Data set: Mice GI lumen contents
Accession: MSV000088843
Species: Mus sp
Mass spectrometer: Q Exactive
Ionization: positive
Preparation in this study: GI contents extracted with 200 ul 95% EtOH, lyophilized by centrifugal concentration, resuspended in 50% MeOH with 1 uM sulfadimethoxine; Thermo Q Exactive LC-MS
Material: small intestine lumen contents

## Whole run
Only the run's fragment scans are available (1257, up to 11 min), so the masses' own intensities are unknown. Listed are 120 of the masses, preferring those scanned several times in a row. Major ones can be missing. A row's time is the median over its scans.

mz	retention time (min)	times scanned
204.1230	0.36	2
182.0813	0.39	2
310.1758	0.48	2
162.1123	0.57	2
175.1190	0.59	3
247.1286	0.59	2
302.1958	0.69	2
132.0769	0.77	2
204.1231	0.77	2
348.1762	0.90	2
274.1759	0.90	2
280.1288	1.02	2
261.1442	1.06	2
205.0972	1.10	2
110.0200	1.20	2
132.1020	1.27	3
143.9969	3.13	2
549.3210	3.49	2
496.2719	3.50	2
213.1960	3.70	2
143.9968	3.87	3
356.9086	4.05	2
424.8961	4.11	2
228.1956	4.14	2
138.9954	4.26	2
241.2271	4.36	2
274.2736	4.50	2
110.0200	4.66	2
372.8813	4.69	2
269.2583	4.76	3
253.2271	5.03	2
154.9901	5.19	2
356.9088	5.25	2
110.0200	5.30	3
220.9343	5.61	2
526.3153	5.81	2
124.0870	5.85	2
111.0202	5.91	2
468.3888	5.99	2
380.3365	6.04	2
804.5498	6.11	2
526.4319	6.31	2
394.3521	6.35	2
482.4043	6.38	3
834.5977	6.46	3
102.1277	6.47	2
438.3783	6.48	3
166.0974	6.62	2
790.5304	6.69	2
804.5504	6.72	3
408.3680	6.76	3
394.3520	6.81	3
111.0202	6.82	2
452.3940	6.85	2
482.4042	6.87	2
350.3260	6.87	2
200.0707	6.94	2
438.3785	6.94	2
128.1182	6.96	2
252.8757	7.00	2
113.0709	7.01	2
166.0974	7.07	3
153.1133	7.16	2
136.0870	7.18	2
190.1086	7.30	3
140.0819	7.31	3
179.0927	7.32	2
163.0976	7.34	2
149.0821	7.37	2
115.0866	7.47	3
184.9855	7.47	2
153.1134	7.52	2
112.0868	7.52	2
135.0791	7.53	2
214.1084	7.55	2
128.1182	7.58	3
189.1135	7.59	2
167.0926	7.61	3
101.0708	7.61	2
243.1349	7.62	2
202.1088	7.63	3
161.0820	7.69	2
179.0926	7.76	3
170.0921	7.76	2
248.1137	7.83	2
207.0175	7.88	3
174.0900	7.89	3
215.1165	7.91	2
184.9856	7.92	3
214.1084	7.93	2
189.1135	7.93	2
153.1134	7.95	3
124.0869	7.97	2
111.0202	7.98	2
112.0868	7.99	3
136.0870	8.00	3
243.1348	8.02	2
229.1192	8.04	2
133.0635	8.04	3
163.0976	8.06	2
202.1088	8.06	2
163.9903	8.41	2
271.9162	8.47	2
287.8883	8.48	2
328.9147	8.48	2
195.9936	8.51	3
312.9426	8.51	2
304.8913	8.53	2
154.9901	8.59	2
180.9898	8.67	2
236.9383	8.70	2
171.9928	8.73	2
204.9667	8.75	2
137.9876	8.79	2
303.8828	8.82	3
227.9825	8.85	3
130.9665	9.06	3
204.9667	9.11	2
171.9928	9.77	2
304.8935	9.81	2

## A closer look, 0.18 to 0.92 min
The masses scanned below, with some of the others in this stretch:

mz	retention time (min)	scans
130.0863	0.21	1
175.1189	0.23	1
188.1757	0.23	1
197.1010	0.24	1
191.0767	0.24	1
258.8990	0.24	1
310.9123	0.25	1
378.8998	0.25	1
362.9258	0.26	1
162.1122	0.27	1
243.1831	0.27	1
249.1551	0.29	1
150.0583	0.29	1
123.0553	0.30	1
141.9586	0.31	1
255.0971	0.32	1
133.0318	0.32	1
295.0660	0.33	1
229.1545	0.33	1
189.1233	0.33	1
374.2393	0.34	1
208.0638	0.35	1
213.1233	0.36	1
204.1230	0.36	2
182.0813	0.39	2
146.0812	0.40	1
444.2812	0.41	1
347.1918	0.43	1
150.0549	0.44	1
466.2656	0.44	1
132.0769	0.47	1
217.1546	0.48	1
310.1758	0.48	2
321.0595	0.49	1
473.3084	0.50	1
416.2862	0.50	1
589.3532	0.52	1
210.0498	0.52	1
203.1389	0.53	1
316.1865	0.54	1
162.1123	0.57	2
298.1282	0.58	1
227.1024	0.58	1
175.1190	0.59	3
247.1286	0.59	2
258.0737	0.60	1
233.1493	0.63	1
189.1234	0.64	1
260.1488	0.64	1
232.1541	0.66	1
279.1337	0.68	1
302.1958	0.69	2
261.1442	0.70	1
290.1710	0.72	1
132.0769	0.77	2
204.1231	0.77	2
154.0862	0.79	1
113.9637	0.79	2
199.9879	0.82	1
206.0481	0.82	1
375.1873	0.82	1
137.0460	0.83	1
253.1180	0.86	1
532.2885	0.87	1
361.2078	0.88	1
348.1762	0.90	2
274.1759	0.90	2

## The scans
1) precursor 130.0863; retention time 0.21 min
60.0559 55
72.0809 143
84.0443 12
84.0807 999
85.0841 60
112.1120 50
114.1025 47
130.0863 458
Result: [M+H]+ of C6H11NO2; best candidate, uncertain: Pipecolic acid, O=C(O)C1CCCCN1. Confidence 0.63.
Peak assignments: 72.0809 C4H10N+ (loss of C2H2O2); 84.0807 C5H10N+ (loss of CH2O2); 130.0863 C6H12NO2+ precursor
Chance of each structure for C6H11NO2 [M+H]+: 63% Pipecolic acid, O=C(O)C1CCCCN1; 37% none of these

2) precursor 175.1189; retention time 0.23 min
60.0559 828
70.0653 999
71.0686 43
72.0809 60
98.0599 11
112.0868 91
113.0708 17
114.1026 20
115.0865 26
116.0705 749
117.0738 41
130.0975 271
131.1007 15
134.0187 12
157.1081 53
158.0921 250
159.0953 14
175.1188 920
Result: Arginine, C6H14N4O2, [M+H]+, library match (level 2). SMILES OC(=O)C(N)CCCNC(=N)N.
Peak assignments: 70.0653 C4H8N+; 72.0809 C4H10N+; 112.0868 C5H10N3+ (loss of CH5NO2); 113.0708 C5H9N2O+ (loss of CH6N2O); 114.1026 C5H12N3+ (loss of CH3NO2); 115.0865 C5H11N2O+ (loss of CH4N2O); 116.0705 C5H10NO2+ (*CCCC(N)C(=O)O); 130.0975 C5H12N3O+ (loss of CH3NO); 157.1081 C6H13N4O+ (loss of H2O); 158.0921 C6H12N3O2+ (loss of NH3); 175.1188 C6H15N4O2+ precursor

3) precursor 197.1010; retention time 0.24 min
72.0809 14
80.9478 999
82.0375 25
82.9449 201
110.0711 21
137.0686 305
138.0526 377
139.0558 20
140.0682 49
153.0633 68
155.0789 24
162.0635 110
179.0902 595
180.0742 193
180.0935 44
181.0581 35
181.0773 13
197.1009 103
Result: Appears at about the same time as scan 2, and together they fit one molecule, C6H14N4O2, as [M+H]+ there and [M+Na]+ here. So this ion is probably C6H14N4NaO2+.
Peak assignments: 137.0686 C5H10N2NaO+ (loss of CH4N2O); 138.0526 C5H9NNaO2+ (loss of CH5N3); 140.0682 C5H11NNaO2+ (loss of CH3N3); 153.0633 C5H10N2NaO2+ (loss of CH4N2); 179.0902 C6H12N4NaO+ (loss of H2O); 180.0742 C6H11N3NaO2+ (loss of NH3); 197.1009 C6H14N4NaO2+ precursor
Chance of each structure for C6H14N4O2 [M+Na]+: 28% Arginine, NC(N)=NCCCC(N)C(=O)O; 72% none of these

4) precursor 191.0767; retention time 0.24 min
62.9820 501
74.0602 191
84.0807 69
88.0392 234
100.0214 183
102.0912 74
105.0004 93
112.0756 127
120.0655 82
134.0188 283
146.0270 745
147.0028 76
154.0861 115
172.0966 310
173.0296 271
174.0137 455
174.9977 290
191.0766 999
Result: Fragments with one fitting formula: 120.0655 C4H10NO3+, 112.0756 C6H10NO+, 88.0392 C3H6NO2+.

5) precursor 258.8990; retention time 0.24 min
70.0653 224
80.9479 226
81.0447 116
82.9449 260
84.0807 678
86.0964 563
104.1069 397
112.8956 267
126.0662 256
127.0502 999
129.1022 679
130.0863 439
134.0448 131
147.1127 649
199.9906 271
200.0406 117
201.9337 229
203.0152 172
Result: Unassigned.

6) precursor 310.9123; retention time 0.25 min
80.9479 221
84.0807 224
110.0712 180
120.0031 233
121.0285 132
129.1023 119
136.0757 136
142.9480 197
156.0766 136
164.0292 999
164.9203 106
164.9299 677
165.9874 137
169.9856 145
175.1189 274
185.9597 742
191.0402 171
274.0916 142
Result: Reads as inorganic or metal-containing ion. A better scan would help confirm this. Confidence 0.78.

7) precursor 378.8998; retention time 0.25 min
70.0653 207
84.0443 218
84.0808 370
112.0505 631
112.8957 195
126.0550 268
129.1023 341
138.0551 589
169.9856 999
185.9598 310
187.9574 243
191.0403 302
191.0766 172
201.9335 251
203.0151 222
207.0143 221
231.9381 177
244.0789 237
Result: Reads as inorganic or metal-containing ion. A better scan would help confirm this. Confidence 0.78.

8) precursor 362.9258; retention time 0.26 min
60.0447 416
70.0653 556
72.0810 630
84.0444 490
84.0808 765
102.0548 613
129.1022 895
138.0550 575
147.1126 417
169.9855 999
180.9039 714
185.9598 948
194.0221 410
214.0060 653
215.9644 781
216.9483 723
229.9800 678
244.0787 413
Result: Reads as salt cluster ion. A better scan would help confirm this. Confidence 0.78.

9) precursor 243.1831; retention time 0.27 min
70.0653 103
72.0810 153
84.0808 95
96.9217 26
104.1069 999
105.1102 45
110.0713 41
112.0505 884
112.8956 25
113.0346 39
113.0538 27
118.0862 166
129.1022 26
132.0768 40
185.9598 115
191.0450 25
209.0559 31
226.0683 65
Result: Fragments with one fitting formula: 118.0862 C5H12NO2+, 112.0505 C4H6N3O+, 104.1069 C5H14NO+, 84.0808 C5H10N+, 72.0810 C4H10N+, 70.0653 C4H8N+.

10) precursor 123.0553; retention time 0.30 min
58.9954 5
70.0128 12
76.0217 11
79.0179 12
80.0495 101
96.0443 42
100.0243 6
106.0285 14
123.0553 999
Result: Ion formula C6H7N2O+; adduct and structure open. Confidence 1.00.
Peak assignments: 79.0179 C5H3O+ (loss of CH4N2); 80.0495 C5H6N+ (loss of HNCO); 96.0443 C5H6NO+ (loss of HCN); 106.0285 C6H4NO+ (loss of NH3); 123.0553 C6H7N2O+ precursor

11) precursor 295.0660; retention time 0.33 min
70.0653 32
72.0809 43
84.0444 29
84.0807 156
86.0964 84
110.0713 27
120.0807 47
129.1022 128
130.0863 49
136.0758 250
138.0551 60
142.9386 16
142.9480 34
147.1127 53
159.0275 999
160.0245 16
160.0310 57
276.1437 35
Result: Best ion formula, uncertain: C10H8N8NaO2+. A better scan would help confirm this. Confidence 0.86.
Peak assignments: 159.0275 C5H4N4NaO+

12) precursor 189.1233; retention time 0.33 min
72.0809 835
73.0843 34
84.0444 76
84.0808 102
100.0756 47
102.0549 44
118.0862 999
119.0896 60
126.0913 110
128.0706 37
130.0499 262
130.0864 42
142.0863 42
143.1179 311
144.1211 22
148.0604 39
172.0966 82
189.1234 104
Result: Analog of Gly-Val (CC(C)C(NC(=O)CN)C(=O)O); mass difference +14.0157, +CH2. That gives C8H16N2O3 ([M+H]+). Most simply one more CH2 (methylated form or homolog), position undetermined. The formula is firmer than the structure.
Peak assignments: 72.0809 C4H10N+; 84.0444 C4H6NO+; 84.0808 C5H10N+; 118.0862 C5H12NO2+ (loss of C3H5NO); 128.0706 C6H10NO2+ (loss of C2H7NO); 130.0864 C6H12NO2+ (loss of C2H5NO); 142.0863 C7H12NO2+ (loss of CH5NO); 143.1179 C7H15N2O+ (loss of CH2O2); 189.1234 C8H17N2O3+ precursor

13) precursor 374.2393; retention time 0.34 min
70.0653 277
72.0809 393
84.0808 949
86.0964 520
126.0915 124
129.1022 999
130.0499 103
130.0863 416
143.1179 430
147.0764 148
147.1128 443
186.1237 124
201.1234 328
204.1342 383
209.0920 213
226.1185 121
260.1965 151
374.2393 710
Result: C16H32N5O5+; most likely C16H31N5O5 as [M+H]+. No structure assigned. Confidence 0.86.
Peak assignments: 70.0653 C4H8N+; 72.0809 C4H10N+; 84.0808 C5H10N+; 86.0964 C5H12N+; 126.0915 C7H12NO+; 129.1022 C6H13N2O+; 130.0499 C5H8NO3+; 130.0863 C6H12NO2+; 143.1179 C7H15N2O+; 147.0764 C5H11N2O3+; 147.1128 C6H15N2O2+; 186.1237 C8H16N3O2+; 201.1234 C9H17N2O3+; 204.1342 C8H18N3O3+; 226.1185 C10H16N3O3+; 260.1965 C12H26N3O3+; 374.2393 C16H32N5O5+ precursor

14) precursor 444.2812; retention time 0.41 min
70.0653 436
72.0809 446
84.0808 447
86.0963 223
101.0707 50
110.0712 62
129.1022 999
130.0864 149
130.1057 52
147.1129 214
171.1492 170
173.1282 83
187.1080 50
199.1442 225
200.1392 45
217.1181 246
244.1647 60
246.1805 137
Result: C20H38N5O6+; most likely C20H37N5O6 as [M+H]+. No structure assigned. Confidence 0.94.
Peak assignments: 70.0653 C4H8N+; 72.0809 C4H10N+; 84.0808 C5H10N+; 86.0963 C5H12N+; 101.0707 C4H9N2O+; 110.0712 C5H8N3+; 129.1022 C6H13N2O+; 130.0864 C6H12NO2+; 147.1129 C6H15N2O2+; 171.1492 C9H19N2O+; 173.1282 C8H17N2O2+; 187.1080 C8H15N2O3+; 199.1442 C10H19N2O2+; 200.1392 C9H18N3O2+; 217.1181 C9H17N2O4+; 244.1647 C11H22N3O3+; 246.1805 C11H24N3O3+

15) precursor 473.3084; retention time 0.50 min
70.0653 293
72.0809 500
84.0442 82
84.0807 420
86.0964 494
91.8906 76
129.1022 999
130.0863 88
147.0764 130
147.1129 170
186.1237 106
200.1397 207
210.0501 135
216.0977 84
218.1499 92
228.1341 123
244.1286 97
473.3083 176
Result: C21H41N6O6+; most likely C21H40N6O6 as [M+H]+. No structure assigned. Confidence 0.91.
Peak assignments: 70.0653 C4H8N+; 72.0809 C4H10N+; 84.0442 C4H6NO+; 84.0807 C5H10N+; 86.0964 C5H12N+; 129.1022 C6H13N2O+; 130.0863 C6H12NO2+; 147.0764 C5H11N2O3+; 147.1129 C6H15N2O2+; 186.1237 C8H16N3O2+; 200.1397 C9H18N3O2+; 210.0501 C8H8N3O4+; 216.0977 C8H14N3O4+; 218.1499 C9H20N3O3+; 228.1341 C10H18N3O3+; 244.1286 C10H18N3O4+; 473.3083 C21H41N6O6+ precursor
Chance of each structure for C21H40N6O6 [M+H]+: 17% CC(C)CC(NC(=O)C(N)CC(N)=O)C(=O)NC(C(=O)NC(CCCCN)C(=O)O)C(C)C (in silico); 5% CCC(C)C(NC(=O)C(N)CC(N)=O)C(=O)NC(C(=O)NC(CCCCN)C(=O)O)C(C)C (in silico); 78% none of these

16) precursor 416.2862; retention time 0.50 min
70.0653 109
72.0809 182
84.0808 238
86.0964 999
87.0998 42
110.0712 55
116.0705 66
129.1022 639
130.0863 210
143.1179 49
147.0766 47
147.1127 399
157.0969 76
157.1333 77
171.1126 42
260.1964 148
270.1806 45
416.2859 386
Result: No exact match. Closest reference: leucylvalyllysine, CC(C)CC(N)C(=O)NC(C(=O)NC(CCCCN)C(=O)O)C(C)C ([M+H]+ 359.2653), shifted by +57.0215 (+C2H3NO). Ion C19H38N5O5+, neutral C19H37N5O5. The scaffold is a hypothesis.
Peak assignments: 70.0653 C4H8N+; 72.0809 C4H10N+; 84.0808 C5H10N+; 86.0964 C5H12N+; 110.0712 C5H8N3+; 116.0705 C5H10NO2+; 129.1022 C6H13N2O+; 130.0863 C6H12NO2+; 143.1179 C7H15N2O+; 147.0766 C5H11N2O3+; 147.1127 C6H15N2O2+; 260.1964 C12H26N3O3+; 270.1806 C13H24N3O3+; 416.2859 C19H38N5O5+ precursor

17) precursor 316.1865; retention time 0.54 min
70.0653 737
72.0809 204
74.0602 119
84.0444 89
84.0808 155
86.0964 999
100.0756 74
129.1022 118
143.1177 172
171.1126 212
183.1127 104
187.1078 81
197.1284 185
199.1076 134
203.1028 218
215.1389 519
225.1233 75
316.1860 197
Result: C14H26N3O5+; most likely C14H25N3O5 as [M+H]+. No structure assigned. Confidence 0.93.
Peak assignments: 70.0653 C4H8N+; 72.0809 C4H10N+; 74.0602 C3H8NO+; 84.0444 C4H6NO+; 84.0808 C5H10N+; 86.0964 C5H12N+; 100.0756 C5H10NO+; 129.1022 C6H13N2O+; 143.1177 C7H15N2O+; 171.1126 C8H15N2O2+; 183.1127 C9H15N2O2+; 187.1078 C8H15N2O3+; 197.1284 C10H17N2O2+; 199.1076 C9H15N2O3+; 203.1028 C8H15N2O4+; 215.1389 C10H19N2O3+; 225.1233 C11H17N2O3+ (loss of C3H9NO2); 316.1860 C14H26N3O5+ precursor

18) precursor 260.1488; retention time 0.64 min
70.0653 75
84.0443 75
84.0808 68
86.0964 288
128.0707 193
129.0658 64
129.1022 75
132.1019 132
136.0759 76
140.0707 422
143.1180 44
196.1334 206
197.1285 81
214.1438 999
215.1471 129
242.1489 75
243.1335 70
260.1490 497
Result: C12H22NO5+; most likely C12H21NO5 as [M+H]+. No structure assigned. Confidence 0.94.
Peak assignments: 70.0653 C4H8N+; 84.0443 C4H6NO+; 84.0808 C5H10N+; 86.0964 C5H12N+; 128.0707 C6H10NO2+; 132.1019 C6H14NO2+; 136.0759 C8H10NO+; 140.0707 C7H10NO2+; 196.1334 C11H18NO2+ (loss of CH2O2 + H2O); 214.1438 C11H20NO3+ (loss of CH2O2); 260.1490 C12H22NO5+ precursor

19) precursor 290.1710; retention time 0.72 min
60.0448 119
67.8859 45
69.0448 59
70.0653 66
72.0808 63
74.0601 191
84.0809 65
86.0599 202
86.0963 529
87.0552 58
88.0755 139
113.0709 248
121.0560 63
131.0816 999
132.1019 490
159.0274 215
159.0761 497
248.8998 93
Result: C12H24N3O5+; most likely C12H23N3O5 as [M+H]+. No structure assigned. Confidence 0.97.
Peak assignments: 60.0448 C2H6NO+; 69.0448 C3H5N2+; 70.0653 C4H8N+; 72.0808 C4H10N+; 74.0601 C3H8NO+; 84.0809 C5H10N+; 86.0599 C4H8NO+; 86.0963 C5H12N+; 87.0552 C3H7N2O+; 88.0755 C4H10NO+; 113.0709 C5H9N2O+; 131.0816 C5H11N2O2+; 132.1019 C6H14NO2+; 159.0274 C4H5N3O4+•; 159.0761 C6H11N2O3+
Chance of each structure for C12H23N3O5 [M+H]+: 15% Gly-Thr-Leu, CC(C)CC(NC(=O)C(NC(=O)CN)C(C)O)C(=O)O; 3% Gly-Thr-Ile, CCC(C)C(NC(=O)C(NC(=O)CN)C(C)O)C(=O)O; 82% none of these

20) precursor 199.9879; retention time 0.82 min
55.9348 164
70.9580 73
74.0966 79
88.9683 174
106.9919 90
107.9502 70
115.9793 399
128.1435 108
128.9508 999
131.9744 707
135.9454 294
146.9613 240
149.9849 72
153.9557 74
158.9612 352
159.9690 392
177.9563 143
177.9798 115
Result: Reads as inorganic or metal-containing ion. Confidence 0.80.

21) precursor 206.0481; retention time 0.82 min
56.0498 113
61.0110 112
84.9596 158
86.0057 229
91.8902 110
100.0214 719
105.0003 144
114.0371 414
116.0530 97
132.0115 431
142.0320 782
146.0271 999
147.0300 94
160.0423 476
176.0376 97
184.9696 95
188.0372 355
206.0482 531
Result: C7H12NO4S+; most likely C7H11NO4S as [M+H]+. No structure assigned. Confidence 0.82.
Peak assignments: 56.0498 C3H6N+; 61.0110 C2H5S+; 86.0057 C3H4NS+; 100.0214 C4H6NS+; 105.0003 C3H5O2S+; 114.0371 C5H8NS+ (loss of C2H4O4); 116.0530 C5H10NS+ (loss of C2H2O4); 132.0115 C4H6NO2S+ (loss of C3H6O2); 142.0320 C6H8NOS+ (loss of CH2O2 + H2O); 146.0271 C5H8NO2S+ (loss of C2H4O2); 160.0423 C6H10NO2S+ (loss of CH2O2); 176.0376 C6H10NO3S+ (loss of CH2O); 188.0372 C7H10NO3S+ (loss of H2O); 206.0482 C7H12NO4S+ precursor
Chance of each structure for C7H11NO4S [M+H]+: 9% CC(C(=O)O)C1NC(C(=O)O)CS1 (in silico); 6% CC(=O)C(O)C1NC(C(=O)O)CS1 (in silico); 85% none of these

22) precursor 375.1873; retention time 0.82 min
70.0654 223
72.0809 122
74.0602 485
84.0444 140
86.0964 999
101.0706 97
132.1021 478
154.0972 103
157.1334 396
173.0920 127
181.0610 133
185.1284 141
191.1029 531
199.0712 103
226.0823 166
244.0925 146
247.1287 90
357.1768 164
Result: C15H27N4O7+; most likely C15H26N4O7 as [M+H]+. No structure assigned. Confidence 0.79.
Peak assignments: 70.0654 C4H8N+; 72.0809 C4H10N+; 74.0602 C3H8NO+; 84.0444 C4H6NO+; 86.0964 C5H12N+; 101.0706 C4H9N2O+; 132.1021 C6H14NO2+; 154.0972 C7H12N3O+; 157.1334 C8H17N2O+; 173.0920 C7H13N2O3+; 181.0610 C8H9N2O3+; 185.1284 C9H17N2O2+; 191.1029 C7H15N2O4+; 199.0712 C8H11N2O4+; 226.0823 C9H12N3O4+; 244.0925 C9H14N3O5+; 247.1287 C10H19N2O5+; 357.1768 C15H25N4O6+ (loss of H2O)
Chance of each structure for C15H26N4O7 [M+H]+: 21% Gln-Asp-Ile, CCC(C)C(NC(=O)C(CC(=O)O)NC(=O)C(N)CCC(N)=O)C(=O)O; 4% CCC(C)C(NC(=O)C(CC(=O)O)NC(=O)CNC(=O)C(C)N)C(=O)O (in silico); 75% none of these

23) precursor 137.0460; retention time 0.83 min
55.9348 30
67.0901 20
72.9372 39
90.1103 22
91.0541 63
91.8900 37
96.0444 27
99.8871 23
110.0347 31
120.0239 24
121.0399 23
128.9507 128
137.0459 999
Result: Best ion formula, uncertain: C5H5N4O+. This spectrum alone may not be enough to confirm it.

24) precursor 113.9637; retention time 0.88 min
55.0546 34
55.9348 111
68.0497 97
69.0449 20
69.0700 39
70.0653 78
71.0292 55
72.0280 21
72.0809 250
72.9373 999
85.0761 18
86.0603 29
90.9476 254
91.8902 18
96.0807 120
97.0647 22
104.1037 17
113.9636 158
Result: Likely iron adduct ion: FeC2H4NO+. Confidence 0.97.

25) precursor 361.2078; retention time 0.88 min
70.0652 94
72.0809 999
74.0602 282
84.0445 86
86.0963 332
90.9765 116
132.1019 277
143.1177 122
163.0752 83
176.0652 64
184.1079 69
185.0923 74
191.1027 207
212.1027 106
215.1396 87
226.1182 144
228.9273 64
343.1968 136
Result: C15H29N4O6+; most likely C15H28N4O6 as [M+H]+. No structure assigned. Confidence 0.80.
Peak assignments: 70.0652 C4H8N+; 72.0809 C4H10N+; 74.0602 C3H8NO+; 84.0445 C4H6NO+; 86.0963 C5H12N+; 132.1019 C6H14NO2+; 143.1177 C7H15N2O+; 163.0752 C10H11O2+; 184.1079 C8H14N3O2+; 185.0923 C8H13N2O3+; 191.1027 C7H15N2O4+; 212.1027 C9H14N3O3+; 215.1396 C10H19N2O3+; 226.1182 C10H16N3O3+; 343.1968 C15H27N4O5+ (loss of H2O)
Chance of each structure for C15H28N4O6 [M+H]+: 21% CC(NC(=O)C(C)NC(=O)C(N)C(C)C)C(=O)NC(C(=O)O)C(C)O; 13% CC(NC(=O)C(NC(=O)C(C)NC(=O)C(N)C(C)C)C(C)O)C(=O)O; 5% CC(N)C(=O)NC(C(=O)NC(C)C(=O)NC(C(=O)O)C(C)O)C(C)C; 4% CCC(C)C(NC(=O)C(NC(=O)C(N)C(C)C)C(O)C(N)=O)C(=O)O (in silico); 57% none of these

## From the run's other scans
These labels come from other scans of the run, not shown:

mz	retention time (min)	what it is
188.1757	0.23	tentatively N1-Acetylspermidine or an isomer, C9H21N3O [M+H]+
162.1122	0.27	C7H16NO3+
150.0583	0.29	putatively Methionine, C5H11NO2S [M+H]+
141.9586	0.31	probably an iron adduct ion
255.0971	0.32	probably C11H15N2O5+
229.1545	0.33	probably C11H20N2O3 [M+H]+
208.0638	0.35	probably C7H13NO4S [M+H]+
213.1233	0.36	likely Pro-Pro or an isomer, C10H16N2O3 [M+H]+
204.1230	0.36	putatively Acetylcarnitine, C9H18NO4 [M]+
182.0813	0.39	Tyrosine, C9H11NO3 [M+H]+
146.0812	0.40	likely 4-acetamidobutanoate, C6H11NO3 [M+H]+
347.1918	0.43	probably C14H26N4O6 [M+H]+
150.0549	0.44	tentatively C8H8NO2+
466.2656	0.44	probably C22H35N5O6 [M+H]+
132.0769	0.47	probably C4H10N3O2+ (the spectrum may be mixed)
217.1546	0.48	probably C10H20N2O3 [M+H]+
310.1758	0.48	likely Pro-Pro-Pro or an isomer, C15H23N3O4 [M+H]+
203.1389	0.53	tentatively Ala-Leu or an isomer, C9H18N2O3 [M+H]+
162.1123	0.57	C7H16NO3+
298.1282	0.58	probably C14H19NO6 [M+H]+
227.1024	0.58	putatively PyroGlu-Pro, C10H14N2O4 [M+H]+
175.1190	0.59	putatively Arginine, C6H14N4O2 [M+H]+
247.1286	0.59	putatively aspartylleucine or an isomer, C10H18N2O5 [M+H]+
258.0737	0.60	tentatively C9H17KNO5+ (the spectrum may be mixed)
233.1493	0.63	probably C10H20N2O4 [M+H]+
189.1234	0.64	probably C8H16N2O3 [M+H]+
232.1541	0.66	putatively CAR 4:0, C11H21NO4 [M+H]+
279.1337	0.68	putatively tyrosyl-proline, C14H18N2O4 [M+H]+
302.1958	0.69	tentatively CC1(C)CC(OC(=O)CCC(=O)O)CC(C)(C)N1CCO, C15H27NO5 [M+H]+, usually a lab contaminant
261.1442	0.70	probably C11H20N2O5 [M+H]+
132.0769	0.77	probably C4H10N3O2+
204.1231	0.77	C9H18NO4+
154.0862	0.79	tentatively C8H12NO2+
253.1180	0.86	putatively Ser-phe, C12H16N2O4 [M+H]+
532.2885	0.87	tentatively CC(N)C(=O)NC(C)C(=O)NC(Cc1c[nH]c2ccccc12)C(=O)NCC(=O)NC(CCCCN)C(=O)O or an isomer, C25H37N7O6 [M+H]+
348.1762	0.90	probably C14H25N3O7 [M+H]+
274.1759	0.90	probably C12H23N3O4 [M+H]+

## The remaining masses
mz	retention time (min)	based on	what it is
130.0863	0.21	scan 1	tentatively Pipecolic acid, C6H11NO2 [M+H]+
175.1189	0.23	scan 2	putatively Arginine, C6H14N4O2 [M+H]+
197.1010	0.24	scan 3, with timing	probably [M+Na]+ of the molecule that gives 175.1189 (putatively Arginine)
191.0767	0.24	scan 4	unlabelled
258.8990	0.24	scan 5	unlabelled
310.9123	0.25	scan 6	probably an inorganic or metal-containing ion
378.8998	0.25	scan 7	probably an inorganic or metal-containing ion
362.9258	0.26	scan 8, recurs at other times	probably a salt cluster ion (perhaps background, or a peak's tail)
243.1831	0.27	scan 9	unlabelled
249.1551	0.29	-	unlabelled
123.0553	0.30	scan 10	C6H7N2O+
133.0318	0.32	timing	probably [M+H-NH3]+ of the molecule that gives 150.0583 (putatively Methionine)
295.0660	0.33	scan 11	tentatively C10H8N8NaO2+
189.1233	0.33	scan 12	probably C8H16N2O3 [M+H]+
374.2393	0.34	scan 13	probably C16H31N5O5 [M+H]+
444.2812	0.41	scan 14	probably C20H37N5O6 [M+H]+
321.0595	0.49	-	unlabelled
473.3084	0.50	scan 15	probably C21H40N6O6 [M+H]+
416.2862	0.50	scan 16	probably C19H37N5O5 [M+H]+
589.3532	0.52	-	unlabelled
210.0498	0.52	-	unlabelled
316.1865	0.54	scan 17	probably C14H25N3O5 [M+H]+
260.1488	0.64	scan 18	probably C12H21NO5 [M+H]+
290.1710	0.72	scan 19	probably C12H23N3O5 [M+H]+
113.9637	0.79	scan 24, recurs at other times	probably an iron adduct ion (perhaps background, or a peak's tail)
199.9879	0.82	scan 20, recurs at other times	probably an inorganic or metal-containing ion (perhaps background, or a peak's tail)
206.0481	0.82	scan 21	probably C7H11NO4S [M+H]+
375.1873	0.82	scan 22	probably C15H26N4O7 [M+H]+
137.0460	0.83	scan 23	tentatively C5H5N4O+
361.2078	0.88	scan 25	probably C15H28N4O6 [M+H]+

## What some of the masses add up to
- At 0.23 min, 2 masses probably come from one molecule, putatively Arginine (C6H14N4O2): 175.1189 [M+H]+ and 197.1010 [M+Na]+.
- At 0.29 min, 2 masses probably come from one molecule, putatively Methionine (C5H11NO2S): 150.0583 [M+H]+ and 133.0318 [M+H-NH3]+.